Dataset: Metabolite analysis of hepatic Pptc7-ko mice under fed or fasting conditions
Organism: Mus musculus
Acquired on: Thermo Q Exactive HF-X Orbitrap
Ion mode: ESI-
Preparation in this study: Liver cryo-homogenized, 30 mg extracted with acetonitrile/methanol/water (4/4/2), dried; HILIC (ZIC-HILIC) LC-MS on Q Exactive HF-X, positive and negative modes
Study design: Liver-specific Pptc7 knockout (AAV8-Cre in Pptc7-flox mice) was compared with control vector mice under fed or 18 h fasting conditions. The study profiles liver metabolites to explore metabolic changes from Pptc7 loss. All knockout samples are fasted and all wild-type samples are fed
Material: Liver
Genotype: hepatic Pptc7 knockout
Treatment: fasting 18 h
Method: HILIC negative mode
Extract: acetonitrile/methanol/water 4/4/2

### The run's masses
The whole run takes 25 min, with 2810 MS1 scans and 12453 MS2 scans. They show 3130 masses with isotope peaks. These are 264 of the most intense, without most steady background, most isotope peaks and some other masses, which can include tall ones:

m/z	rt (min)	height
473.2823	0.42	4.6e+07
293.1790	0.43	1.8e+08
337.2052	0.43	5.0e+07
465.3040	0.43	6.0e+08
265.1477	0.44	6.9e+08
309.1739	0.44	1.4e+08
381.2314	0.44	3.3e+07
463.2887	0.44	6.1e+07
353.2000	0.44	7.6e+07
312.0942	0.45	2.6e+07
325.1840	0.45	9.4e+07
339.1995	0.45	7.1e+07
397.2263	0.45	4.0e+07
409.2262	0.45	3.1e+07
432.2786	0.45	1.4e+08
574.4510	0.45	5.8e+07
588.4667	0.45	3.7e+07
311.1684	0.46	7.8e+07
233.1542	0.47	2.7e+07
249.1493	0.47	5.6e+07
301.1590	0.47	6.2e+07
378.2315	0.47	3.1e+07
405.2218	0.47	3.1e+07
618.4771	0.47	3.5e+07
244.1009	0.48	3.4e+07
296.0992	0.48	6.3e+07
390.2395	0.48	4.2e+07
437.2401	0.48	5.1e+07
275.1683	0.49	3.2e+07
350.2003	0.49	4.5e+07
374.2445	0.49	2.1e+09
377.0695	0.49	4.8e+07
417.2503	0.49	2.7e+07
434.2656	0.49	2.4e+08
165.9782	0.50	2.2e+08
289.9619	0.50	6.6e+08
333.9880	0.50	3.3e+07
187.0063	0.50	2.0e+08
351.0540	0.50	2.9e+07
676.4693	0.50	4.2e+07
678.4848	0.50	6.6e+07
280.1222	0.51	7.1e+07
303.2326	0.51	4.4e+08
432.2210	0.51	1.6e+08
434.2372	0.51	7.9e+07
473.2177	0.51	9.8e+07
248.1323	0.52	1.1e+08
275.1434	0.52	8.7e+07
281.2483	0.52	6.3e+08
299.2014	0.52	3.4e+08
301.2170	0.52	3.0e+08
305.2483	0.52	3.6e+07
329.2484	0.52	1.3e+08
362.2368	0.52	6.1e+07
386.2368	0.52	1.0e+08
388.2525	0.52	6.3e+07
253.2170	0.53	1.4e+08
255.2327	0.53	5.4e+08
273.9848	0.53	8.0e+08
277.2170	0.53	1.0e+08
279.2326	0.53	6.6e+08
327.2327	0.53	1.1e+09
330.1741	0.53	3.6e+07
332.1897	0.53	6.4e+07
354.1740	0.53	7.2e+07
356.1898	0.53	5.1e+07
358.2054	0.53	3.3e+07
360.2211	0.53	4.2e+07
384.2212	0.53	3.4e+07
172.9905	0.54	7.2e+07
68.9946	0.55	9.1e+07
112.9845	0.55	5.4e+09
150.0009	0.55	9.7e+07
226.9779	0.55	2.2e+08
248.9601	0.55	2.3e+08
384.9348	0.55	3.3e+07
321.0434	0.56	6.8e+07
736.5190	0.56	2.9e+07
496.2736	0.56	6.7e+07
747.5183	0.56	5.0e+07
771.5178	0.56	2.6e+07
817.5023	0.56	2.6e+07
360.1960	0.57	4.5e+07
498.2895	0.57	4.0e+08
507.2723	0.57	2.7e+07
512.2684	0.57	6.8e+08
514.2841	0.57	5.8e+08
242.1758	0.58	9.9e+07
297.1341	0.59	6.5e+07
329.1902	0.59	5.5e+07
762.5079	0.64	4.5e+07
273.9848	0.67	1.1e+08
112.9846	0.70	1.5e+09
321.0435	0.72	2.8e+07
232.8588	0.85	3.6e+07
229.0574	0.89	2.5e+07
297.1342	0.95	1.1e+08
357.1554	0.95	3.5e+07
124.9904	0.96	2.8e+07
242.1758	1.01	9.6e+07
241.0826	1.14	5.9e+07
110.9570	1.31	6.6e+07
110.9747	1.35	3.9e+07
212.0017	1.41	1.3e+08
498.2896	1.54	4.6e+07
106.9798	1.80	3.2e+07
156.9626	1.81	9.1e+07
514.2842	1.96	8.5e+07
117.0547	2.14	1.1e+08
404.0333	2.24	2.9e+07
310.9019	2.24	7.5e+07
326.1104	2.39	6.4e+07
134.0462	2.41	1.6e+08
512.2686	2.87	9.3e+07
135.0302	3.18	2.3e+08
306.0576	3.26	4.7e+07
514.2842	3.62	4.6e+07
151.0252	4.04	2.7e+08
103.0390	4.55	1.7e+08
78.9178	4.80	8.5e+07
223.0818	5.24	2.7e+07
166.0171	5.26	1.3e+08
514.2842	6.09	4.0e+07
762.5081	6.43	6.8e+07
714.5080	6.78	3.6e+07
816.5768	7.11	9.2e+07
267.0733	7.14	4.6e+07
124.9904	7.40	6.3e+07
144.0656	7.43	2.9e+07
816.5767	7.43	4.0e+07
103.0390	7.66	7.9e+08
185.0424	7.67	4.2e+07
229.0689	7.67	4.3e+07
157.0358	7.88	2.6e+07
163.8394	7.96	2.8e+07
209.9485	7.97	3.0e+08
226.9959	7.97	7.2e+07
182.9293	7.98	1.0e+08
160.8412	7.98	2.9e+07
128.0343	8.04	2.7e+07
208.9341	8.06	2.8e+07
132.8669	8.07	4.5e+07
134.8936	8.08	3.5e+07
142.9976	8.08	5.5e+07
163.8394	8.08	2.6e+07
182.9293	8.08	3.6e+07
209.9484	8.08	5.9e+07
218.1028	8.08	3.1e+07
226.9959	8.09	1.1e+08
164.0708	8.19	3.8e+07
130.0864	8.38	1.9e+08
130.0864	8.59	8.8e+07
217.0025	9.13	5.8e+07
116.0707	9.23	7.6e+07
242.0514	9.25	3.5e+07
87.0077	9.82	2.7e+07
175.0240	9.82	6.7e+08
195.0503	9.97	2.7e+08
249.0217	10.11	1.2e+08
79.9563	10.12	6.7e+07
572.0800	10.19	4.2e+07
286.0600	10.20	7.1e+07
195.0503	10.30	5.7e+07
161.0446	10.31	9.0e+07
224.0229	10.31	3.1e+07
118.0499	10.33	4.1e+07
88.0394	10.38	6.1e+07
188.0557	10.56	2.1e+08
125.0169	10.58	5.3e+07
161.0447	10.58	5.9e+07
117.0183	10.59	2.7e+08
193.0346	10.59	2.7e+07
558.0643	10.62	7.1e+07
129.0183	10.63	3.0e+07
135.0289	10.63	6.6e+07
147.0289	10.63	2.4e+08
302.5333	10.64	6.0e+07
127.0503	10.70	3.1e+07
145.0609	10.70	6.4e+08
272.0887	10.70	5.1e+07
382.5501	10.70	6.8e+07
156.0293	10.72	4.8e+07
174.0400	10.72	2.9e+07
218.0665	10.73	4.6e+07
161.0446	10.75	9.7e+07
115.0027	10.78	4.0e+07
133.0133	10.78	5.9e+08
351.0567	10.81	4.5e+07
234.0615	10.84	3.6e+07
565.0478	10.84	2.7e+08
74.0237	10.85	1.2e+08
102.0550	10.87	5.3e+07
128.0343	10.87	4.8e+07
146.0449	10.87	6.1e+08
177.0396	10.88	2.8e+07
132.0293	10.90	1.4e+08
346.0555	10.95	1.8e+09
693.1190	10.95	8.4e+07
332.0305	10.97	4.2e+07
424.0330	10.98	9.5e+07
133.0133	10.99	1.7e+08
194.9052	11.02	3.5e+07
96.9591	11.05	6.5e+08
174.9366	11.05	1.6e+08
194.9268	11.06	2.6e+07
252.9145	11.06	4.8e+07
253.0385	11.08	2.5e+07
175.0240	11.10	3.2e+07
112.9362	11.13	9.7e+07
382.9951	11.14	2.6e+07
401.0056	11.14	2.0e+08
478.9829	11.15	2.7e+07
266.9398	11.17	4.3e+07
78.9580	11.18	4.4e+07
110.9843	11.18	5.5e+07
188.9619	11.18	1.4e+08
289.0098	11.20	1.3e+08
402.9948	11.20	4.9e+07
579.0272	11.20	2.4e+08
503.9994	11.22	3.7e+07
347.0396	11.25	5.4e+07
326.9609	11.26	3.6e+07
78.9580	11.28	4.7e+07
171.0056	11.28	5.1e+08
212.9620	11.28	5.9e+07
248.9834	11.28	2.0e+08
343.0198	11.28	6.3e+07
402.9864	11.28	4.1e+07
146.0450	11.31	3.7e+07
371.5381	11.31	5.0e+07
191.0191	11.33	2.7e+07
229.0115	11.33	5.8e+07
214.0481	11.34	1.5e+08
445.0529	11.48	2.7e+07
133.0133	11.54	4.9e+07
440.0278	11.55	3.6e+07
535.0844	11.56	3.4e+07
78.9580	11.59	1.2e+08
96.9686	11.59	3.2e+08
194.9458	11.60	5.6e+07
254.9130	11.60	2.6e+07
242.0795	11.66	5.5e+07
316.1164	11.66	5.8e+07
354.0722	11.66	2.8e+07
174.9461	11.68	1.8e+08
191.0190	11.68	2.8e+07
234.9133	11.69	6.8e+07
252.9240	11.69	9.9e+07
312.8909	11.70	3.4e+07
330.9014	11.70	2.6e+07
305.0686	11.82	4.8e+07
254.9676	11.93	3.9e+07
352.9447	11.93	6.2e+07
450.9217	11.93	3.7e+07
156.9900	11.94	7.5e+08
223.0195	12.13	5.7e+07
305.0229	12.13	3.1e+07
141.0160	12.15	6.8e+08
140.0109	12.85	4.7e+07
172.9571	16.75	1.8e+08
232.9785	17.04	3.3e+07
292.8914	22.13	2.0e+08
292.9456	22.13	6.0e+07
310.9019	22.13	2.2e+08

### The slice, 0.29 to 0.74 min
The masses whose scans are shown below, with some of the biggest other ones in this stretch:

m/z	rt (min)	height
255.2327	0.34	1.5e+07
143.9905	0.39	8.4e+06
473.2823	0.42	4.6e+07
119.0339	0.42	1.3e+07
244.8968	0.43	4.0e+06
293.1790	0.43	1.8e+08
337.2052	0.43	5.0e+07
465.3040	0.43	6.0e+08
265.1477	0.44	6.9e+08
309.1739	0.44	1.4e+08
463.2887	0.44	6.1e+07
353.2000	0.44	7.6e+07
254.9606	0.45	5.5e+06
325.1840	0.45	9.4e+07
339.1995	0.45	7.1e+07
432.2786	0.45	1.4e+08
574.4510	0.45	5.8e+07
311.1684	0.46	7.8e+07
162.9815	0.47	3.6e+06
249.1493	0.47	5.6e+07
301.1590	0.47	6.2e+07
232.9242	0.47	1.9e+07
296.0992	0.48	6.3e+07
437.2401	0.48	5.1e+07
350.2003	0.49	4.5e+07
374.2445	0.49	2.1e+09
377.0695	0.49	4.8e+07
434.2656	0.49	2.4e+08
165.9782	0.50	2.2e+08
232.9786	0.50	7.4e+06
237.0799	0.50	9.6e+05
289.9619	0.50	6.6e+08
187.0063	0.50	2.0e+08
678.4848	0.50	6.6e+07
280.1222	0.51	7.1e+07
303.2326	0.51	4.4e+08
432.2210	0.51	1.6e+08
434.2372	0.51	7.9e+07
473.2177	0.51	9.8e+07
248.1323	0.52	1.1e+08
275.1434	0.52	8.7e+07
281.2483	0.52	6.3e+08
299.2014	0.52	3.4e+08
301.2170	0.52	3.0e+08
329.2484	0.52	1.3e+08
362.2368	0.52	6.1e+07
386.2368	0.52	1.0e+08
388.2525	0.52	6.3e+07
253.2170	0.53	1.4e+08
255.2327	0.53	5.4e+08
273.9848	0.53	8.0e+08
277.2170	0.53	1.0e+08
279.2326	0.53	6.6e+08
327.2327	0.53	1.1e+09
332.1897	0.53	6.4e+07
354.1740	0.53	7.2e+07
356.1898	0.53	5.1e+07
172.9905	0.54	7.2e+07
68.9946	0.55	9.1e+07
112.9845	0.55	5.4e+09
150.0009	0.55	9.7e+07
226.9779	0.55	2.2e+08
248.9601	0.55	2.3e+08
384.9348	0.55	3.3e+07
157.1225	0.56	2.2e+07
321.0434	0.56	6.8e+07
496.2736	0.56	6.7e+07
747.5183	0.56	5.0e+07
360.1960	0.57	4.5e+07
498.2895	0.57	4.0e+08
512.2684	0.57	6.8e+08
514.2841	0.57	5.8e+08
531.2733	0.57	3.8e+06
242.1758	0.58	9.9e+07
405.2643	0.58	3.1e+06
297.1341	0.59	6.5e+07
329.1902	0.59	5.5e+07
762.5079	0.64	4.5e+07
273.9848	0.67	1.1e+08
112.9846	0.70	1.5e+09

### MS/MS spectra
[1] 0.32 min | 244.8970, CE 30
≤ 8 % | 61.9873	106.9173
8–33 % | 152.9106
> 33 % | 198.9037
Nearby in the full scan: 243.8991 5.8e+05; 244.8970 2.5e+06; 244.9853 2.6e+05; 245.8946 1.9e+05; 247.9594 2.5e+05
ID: Likely inorganic or metal-containing ion. Estimated probability 0.80.

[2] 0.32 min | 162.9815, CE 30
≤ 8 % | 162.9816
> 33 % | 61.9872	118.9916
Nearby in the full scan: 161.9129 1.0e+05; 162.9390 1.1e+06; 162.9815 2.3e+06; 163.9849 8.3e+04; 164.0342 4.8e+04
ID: Ion formula probably C3F5O2-. This scan alone may not settle the call. Estimated probability 0.82.
Fragment ions: m/z 162.9816 C3F5O2- (precursor) | m/z 118.9916 C2F5- (CO2 lost)

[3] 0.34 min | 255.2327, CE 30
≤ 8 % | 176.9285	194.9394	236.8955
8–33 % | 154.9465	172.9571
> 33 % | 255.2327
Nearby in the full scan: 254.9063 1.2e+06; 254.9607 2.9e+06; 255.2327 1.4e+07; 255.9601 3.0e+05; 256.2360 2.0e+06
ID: C16H31O2-; most likely C16H32O2 as [M-H]-. No structure assigned.

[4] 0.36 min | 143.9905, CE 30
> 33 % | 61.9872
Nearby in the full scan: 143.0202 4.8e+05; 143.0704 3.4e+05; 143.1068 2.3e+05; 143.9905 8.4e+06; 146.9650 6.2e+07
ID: Likely inorganic or metal-containing ion. Estimated probability 0.65.

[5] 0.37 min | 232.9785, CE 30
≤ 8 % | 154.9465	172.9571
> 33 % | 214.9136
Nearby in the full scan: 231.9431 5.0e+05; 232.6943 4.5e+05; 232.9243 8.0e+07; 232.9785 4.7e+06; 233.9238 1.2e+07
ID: Likely inorganic or metal-containing ion. Estimated probability 0.80. The spectrum may be mixed.

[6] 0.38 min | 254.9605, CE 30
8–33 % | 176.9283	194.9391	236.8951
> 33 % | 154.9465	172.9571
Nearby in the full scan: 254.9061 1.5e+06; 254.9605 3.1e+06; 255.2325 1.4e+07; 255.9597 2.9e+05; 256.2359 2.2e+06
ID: Likely inorganic or metal-containing ion. Estimated probability 0.80. The spectrum may be mixed.

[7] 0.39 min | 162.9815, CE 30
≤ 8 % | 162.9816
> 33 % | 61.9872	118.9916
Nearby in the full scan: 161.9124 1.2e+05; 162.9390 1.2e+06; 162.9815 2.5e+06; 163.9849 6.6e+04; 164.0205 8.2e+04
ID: Ion formula probably C3F5O2-. This scan alone may not settle the call. Estimated probability 0.83.
Fragment ions: m/z 162.9816 C3F5O2- (precursor) | m/z 118.9916 C2F5- (CO2 lost)

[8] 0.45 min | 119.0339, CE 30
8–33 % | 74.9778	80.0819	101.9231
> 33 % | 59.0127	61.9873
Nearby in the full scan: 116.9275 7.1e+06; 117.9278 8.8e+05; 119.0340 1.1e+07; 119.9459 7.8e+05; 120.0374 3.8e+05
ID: Possibly a dimer of the ion at 59.0127. Precursor loses C2H4O2 to 59.0127.

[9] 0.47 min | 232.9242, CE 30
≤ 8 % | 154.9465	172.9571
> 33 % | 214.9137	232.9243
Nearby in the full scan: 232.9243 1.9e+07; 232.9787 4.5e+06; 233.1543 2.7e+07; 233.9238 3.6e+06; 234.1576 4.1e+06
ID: Likely inorganic or metal-containing ion. Estimated probability 0.80. The spectrum may be mixed.

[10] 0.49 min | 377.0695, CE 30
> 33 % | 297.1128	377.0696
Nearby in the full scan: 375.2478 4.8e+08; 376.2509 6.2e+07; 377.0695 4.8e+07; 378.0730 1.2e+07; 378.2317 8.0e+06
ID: The ion is C18H17O7S-. This scan alone may not settle the call.

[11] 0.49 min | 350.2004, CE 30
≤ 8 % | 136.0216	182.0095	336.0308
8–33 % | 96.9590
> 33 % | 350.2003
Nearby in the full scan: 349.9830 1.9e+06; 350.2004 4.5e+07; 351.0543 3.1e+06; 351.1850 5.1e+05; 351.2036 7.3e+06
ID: Ranked ion formulas (unconfirmed): C16H32NO5S-, score 0.31.

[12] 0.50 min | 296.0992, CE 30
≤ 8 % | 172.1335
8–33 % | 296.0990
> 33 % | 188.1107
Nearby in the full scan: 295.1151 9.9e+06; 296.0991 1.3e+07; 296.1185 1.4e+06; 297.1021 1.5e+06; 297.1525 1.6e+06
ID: Ranked ion formulas (unconfirmed): C11H22NO4S2-, score 0.76. The first would be C11H23NO4S2 as [M-H]-. Assuming C11H22NO4S2-: assigned ions: 188.1107 C9H18NOS-, 172.1335 C9H18NO2-.

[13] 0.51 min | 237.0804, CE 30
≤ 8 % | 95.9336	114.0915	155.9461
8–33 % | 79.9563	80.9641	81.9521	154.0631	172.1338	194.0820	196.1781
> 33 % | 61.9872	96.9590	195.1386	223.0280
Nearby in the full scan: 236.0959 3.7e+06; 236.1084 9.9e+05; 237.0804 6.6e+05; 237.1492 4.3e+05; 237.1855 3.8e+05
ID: No annotation. The spectrum may be mixed.

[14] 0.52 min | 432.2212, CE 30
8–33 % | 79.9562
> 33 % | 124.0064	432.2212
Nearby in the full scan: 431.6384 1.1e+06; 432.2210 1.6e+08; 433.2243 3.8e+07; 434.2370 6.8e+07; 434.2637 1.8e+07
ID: Ranked ion formulas (unconfirmed): C24H34NO4S-, score 0.88. The first would be C24H35NO4S as [M-H]-.

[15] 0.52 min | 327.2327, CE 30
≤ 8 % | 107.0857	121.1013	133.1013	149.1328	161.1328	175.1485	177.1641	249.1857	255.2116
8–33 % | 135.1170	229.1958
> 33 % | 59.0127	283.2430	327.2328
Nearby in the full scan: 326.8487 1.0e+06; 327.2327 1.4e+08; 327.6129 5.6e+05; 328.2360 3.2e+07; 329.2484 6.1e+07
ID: Unknown.

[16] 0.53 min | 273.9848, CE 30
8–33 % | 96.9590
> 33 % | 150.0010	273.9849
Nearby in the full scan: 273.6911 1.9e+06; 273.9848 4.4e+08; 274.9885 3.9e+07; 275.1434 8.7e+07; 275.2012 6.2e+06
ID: C9H8NO5S2-; most likely C9H9NO5S2 as [M-H]-. No structure assigned. Estimated probability 0.99.
Fragment ions: m/z 273.9849 C9H8NO5S2- (precursor) | m/z 150.0010 C7H4NOS- | m/z 96.9590 HO4S-
Candidates for C9H9NO5S2 [M-H]-, with the chance of each: 0.08 O=c1c2ccccc2sn1CCOS(=O)(=O)O (in silico) | 0.04 O=c1sc2ccccc2n1CCOS(=O)(=O)O (in silico) | 0.88 none of these

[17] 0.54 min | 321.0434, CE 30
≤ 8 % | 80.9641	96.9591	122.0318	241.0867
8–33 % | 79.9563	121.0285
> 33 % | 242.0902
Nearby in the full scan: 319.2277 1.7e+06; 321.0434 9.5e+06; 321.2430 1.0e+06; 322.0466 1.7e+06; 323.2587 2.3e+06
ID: C15H13O6S-; most likely C15H14O6S as [M-H]-. No structure assigned. Much of the strong signal is not assigned to this ion.

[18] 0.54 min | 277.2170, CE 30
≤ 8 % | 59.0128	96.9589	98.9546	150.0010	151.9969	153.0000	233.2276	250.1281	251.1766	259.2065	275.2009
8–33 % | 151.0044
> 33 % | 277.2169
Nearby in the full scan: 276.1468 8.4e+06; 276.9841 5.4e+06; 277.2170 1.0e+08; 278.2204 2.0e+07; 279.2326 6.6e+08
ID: The ion is C18H29O2-.

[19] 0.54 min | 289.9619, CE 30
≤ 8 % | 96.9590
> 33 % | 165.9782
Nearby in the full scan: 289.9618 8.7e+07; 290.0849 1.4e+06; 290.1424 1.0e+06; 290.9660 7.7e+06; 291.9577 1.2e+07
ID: C9H8NO4S3-; most likely C9H9NO4S3 as [M-H]-. No structure assigned. Estimated probability 0.87.
Fragment ions: m/z 165.9782 C7H4NS2- | m/z 96.9590 HO4S-
Candidates for C9H9NO4S3 [M-H]-, with the chance of each: 0.21 O=S(=O)(O)OCCSc1nc2ccccc2s1 (in silico) | 0.79 none of these

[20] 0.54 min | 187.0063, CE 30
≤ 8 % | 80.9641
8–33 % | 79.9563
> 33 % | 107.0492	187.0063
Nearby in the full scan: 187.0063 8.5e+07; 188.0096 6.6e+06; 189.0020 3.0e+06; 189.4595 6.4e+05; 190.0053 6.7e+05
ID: [M-H]- of C7H8O4S, probably p-Cresol sulfate, Cc1ccc(OS(=O)(=O)O)cc1. Estimated probability 0.74. Likely class: Organic sulfuric acids and derivatives.
Fragment ions: m/z 187.0063 C7H7O4S- (precursor) | m/z 107.0492 C7H7O- (piece *Oc1ccc(C)cc1) | m/z 80.9641 HO3S-
Candidates for C7H8O4S [M-H]-, with the chance of each: 0.74 p-Cresol sulfate, Cc1ccc(OS(=O)(=O)O)cc1 | 0.05 o-cresol sulfate, Cc1ccccc1OS(=O)(=O)O | 0.21 none of these

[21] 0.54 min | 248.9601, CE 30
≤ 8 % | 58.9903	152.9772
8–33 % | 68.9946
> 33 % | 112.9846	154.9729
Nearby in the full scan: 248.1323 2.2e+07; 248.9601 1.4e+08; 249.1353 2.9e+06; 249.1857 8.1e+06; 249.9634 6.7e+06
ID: Likely inorganic or metal-containing ion. Estimated probability 0.80.

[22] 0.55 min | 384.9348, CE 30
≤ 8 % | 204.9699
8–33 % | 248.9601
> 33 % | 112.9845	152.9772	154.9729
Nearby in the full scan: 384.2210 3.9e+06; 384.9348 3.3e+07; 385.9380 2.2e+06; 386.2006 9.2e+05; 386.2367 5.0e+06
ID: Likely inorganic or metal-containing ion. Estimated probability 0.80.

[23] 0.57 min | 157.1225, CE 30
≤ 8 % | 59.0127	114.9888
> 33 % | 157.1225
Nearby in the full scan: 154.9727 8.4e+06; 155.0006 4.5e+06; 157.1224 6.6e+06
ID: C9H17O2-; most likely C9H18O2 as [M-H]-. No structure assigned. This scan alone may not settle the call. Estimated probability 0.90.
Fragment ions: m/z 157.1225 C9H17O2- (precursor) | m/z 59.0127 C2H3O2- (C7H14 lost)
Candidates for C9H18O2 [M-H]-, with the chance of each: 0.25 Heptyl acetate, CCCCCCCOC(C)=O | 0.06 3,5,5-trimethyl-hexanoic acid, CC(CC(=O)O)CC(C)(C)C | 0.69 none of these

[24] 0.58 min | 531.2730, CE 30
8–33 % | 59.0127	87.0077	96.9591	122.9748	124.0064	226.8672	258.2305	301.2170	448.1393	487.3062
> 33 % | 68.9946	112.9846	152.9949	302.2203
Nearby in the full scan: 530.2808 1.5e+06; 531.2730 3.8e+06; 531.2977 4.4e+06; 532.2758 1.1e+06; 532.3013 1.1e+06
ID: No annotation. The spectrum may be mixed.

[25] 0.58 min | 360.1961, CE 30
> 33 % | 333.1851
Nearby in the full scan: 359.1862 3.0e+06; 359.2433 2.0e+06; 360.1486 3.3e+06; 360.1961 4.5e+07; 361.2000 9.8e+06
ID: Ranked ion formulas (unconfirmed): C24H26NO2-, score 0.72; C21H27FNO3-, score 0.18. The first would be C24H27NO2 as [M-H]-.

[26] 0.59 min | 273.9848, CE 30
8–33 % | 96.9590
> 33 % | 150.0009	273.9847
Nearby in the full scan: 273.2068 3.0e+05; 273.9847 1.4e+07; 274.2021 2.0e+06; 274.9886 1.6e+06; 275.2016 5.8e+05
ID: C9H8NO5S2-; most likely C9H9NO5S2 as [M-H]-. No structure assigned. Estimated probability 1.00.
Fragment ions: m/z 273.9847 C9H8NO5S2- (precursor) | m/z 150.0009 C7H4NOS- | m/z 96.9590 HO4S-
Candidates for C9H9NO5S2 [M-H]-, with the chance of each: 0.08 O=c1c2ccccc2sn1CCOS(=O)(=O)O (in silico) | 0.05 O=c1sc2ccccc2n1CCOS(=O)(=O)O (in silico) | 0.87 none of these

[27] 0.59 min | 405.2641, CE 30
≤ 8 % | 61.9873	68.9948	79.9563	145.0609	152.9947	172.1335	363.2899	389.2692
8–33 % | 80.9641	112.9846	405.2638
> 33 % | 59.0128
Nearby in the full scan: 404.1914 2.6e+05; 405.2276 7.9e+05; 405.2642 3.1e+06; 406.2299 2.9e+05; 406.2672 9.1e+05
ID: Ion formula probably C24H37O5-. This spectrum alone may not be enough to confirm it. Estimated probability 0.81.
Fragment ions: m/z 405.2638 C24H37O5- (precursor) | m/z 59.0128 C2H3O2-

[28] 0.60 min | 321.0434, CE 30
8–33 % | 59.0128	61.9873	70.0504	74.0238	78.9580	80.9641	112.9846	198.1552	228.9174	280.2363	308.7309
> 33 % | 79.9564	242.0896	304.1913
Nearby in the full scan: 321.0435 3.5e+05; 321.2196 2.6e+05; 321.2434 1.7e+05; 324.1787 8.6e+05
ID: Ion formula probably C15H13O6S-. This scan alone may not settle the call. Much of the strong signal is not assigned to this ion. The spectrum may be mixed.

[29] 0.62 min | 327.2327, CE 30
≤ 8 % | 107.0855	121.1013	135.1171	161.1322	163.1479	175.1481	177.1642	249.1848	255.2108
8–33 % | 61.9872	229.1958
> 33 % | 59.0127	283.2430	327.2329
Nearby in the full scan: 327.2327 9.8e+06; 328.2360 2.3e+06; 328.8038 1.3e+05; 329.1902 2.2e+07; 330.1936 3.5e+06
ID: Unassigned.

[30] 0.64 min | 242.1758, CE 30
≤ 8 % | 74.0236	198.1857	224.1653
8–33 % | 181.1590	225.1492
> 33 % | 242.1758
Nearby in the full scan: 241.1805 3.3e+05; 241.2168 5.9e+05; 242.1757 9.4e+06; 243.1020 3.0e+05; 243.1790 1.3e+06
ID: Ion formula probably C13H24NO3-. This spectrum alone may not be enough to confirm it.

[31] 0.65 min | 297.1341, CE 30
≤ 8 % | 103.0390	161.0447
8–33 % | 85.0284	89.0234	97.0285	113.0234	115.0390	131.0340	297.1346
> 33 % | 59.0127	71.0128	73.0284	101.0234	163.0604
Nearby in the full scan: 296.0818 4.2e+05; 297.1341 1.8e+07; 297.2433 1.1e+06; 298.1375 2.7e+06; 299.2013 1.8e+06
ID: C15H21O6-; most likely C15H22O6 as [M-H]-. No structure assigned. Estimated probability 0.99.
Fragment ions: m/z 297.1346 C15H21O6- (precursor) | m/z 163.0604 C6H11O5- | m/z 161.0447 C6H9O5- | m/z 131.0340 C5H7O4- | m/z 115.0390 C5H7O3- | m/z 113.0234 C5H5O3- | m/z 103.0390 C4H7O3- | m/z 101.0234 C4H5O3- | m/z 97.0285 C5H5O2- | m/z 89.0234 C3H5O3- | m/z 85.0284 C4H5O2- | m/z 73.0284 C3H5O2- | m/z 71.0128 C3H3O2- | m/z 59.0127 C2H3O2-

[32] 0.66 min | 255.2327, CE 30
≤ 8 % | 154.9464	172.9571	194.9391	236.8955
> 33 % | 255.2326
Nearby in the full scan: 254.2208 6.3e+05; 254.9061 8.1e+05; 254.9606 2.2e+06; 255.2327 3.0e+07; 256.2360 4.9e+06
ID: C16H31O2-; most likely C16H32O2 as [M-H]-. No structure assigned.

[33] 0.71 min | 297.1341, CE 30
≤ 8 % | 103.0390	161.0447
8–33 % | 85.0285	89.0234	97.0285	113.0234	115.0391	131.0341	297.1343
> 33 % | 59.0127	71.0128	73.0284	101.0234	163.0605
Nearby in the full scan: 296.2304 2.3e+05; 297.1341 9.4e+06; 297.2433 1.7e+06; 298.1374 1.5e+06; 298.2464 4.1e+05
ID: C15H21O6-; most likely C15H22O6 as [M-H]-. No structure assigned. Estimated probability 0.99.
Fragment ions: m/z 297.1343 C15H21O6- (precursor) | m/z 163.0605 C6H11O5- | m/z 161.0447 C6H9O5- | m/z 131.0341 C5H7O4- | m/z 115.0391 C5H7O3- | m/z 113.0234 C5H5O3- | m/z 103.0390 C4H7O3- | m/z 101.0234 C4H5O3- | m/z 97.0285 C5H5O2- | m/z 89.0234 C3H5O3- | m/z 85.0285 C4H5O2- | m/z 73.0284 C3H5O2- | m/z 71.0128 C3H3O2- | m/z 59.0127 C2H3O2-

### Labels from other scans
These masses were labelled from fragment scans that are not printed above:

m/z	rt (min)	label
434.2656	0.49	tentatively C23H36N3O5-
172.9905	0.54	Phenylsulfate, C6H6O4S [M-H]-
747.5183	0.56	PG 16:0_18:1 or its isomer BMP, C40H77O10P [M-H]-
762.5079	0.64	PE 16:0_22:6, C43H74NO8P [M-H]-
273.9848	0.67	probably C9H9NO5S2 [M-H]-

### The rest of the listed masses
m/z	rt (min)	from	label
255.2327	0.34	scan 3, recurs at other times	probably C16H32O2 [M-H]- (perhaps background, or a peak's tail)
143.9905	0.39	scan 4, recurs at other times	probably an inorganic or metal-containing ion (perhaps background, or a peak's tail)
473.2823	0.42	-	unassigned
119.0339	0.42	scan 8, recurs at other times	unassigned (perhaps background, or a peak's tail)
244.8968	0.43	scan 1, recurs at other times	probably an inorganic or metal-containing ion (perhaps background, or a peak's tail)
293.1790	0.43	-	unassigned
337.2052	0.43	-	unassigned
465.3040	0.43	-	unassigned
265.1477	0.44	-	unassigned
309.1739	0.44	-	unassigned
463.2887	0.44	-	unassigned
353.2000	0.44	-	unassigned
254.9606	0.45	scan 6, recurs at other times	probably an inorganic or metal-containing ion (perhaps background, or a peak's tail)
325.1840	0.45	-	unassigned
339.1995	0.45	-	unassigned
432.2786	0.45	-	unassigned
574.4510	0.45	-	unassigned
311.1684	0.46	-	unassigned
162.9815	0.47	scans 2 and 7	tentatively C3F5O2-
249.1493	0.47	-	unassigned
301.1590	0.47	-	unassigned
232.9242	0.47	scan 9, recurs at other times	probably an inorganic or metal-containing ion (perhaps background, or a peak's tail)
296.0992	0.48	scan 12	unassigned
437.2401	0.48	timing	probably [M+NO3]- of the molecule that gives 434.2656 (tentatively C21H33N3O3)
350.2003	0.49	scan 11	unassigned
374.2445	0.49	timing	probably [M-H]- of the molecule that gives 434.2656 (tentatively C21H33N3O3)
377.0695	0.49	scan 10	probably C18H17O7S-
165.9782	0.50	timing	probably an in-source fragment of the molecule that gives 289.9619 (C9H9NO4S3)
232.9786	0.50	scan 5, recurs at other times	probably an inorganic or metal-containing ion (perhaps background, or a peak's tail)
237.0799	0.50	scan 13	unassigned
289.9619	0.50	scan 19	probably C9H9NO4S3 [M-H]-
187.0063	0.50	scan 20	likely p-Cresol sulfate, C7H8O4S [M-H]-
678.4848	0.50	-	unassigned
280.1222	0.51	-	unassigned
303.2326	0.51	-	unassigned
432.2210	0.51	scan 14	unassigned
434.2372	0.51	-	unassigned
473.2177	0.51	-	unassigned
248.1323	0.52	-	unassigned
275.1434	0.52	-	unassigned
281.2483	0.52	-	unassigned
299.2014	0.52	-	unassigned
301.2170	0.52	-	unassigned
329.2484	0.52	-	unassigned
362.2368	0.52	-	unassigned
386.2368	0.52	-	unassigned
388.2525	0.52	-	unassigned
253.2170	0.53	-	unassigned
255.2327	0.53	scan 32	probably C16H32O2 [M-H]-
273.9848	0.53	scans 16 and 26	probably C9H9NO5S2 [M-H]-
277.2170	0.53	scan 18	probably C18H29O2-
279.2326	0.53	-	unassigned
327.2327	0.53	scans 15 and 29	unassigned
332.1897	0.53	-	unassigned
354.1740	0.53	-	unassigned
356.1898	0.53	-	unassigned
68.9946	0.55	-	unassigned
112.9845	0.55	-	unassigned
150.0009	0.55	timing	probably an in-source fragment of the molecule that gives 273.9848 (C9H9NO5S2)
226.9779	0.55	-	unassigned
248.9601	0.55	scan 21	probably an inorganic or metal-containing ion
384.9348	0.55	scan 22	probably an inorganic or metal-containing ion
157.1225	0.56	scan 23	probably C9H18O2 [M-H]-
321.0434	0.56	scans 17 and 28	probably C15H14O6S [M-H]- (the spectrum may be mixed)
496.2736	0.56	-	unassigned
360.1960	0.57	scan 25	unassigned
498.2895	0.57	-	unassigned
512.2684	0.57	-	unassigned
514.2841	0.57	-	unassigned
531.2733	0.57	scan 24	unassigned
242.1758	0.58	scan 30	tentatively C13H24NO3-
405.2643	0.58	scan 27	tentatively C24H37O5-
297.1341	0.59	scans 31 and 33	probably C15H22O6 [M-H]-
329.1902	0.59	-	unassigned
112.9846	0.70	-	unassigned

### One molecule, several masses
- At 0.49 min, 3 masses probably come from one molecule, C21H33N3O3: 434.2656 [M+CH3COO]-, 374.2445 [M-H]- and 437.2401 [M+NO3]-.
- At 0.50 min, 2 masses probably come from one molecule, C9H9NO4S3: 289.9619 [M-H]- and 165.9782 fragment.
- At 0.53 min, 2 masses probably come from one molecule, C9H9NO5S2: 273.9848 [M-H]- and 150.0009 fragment.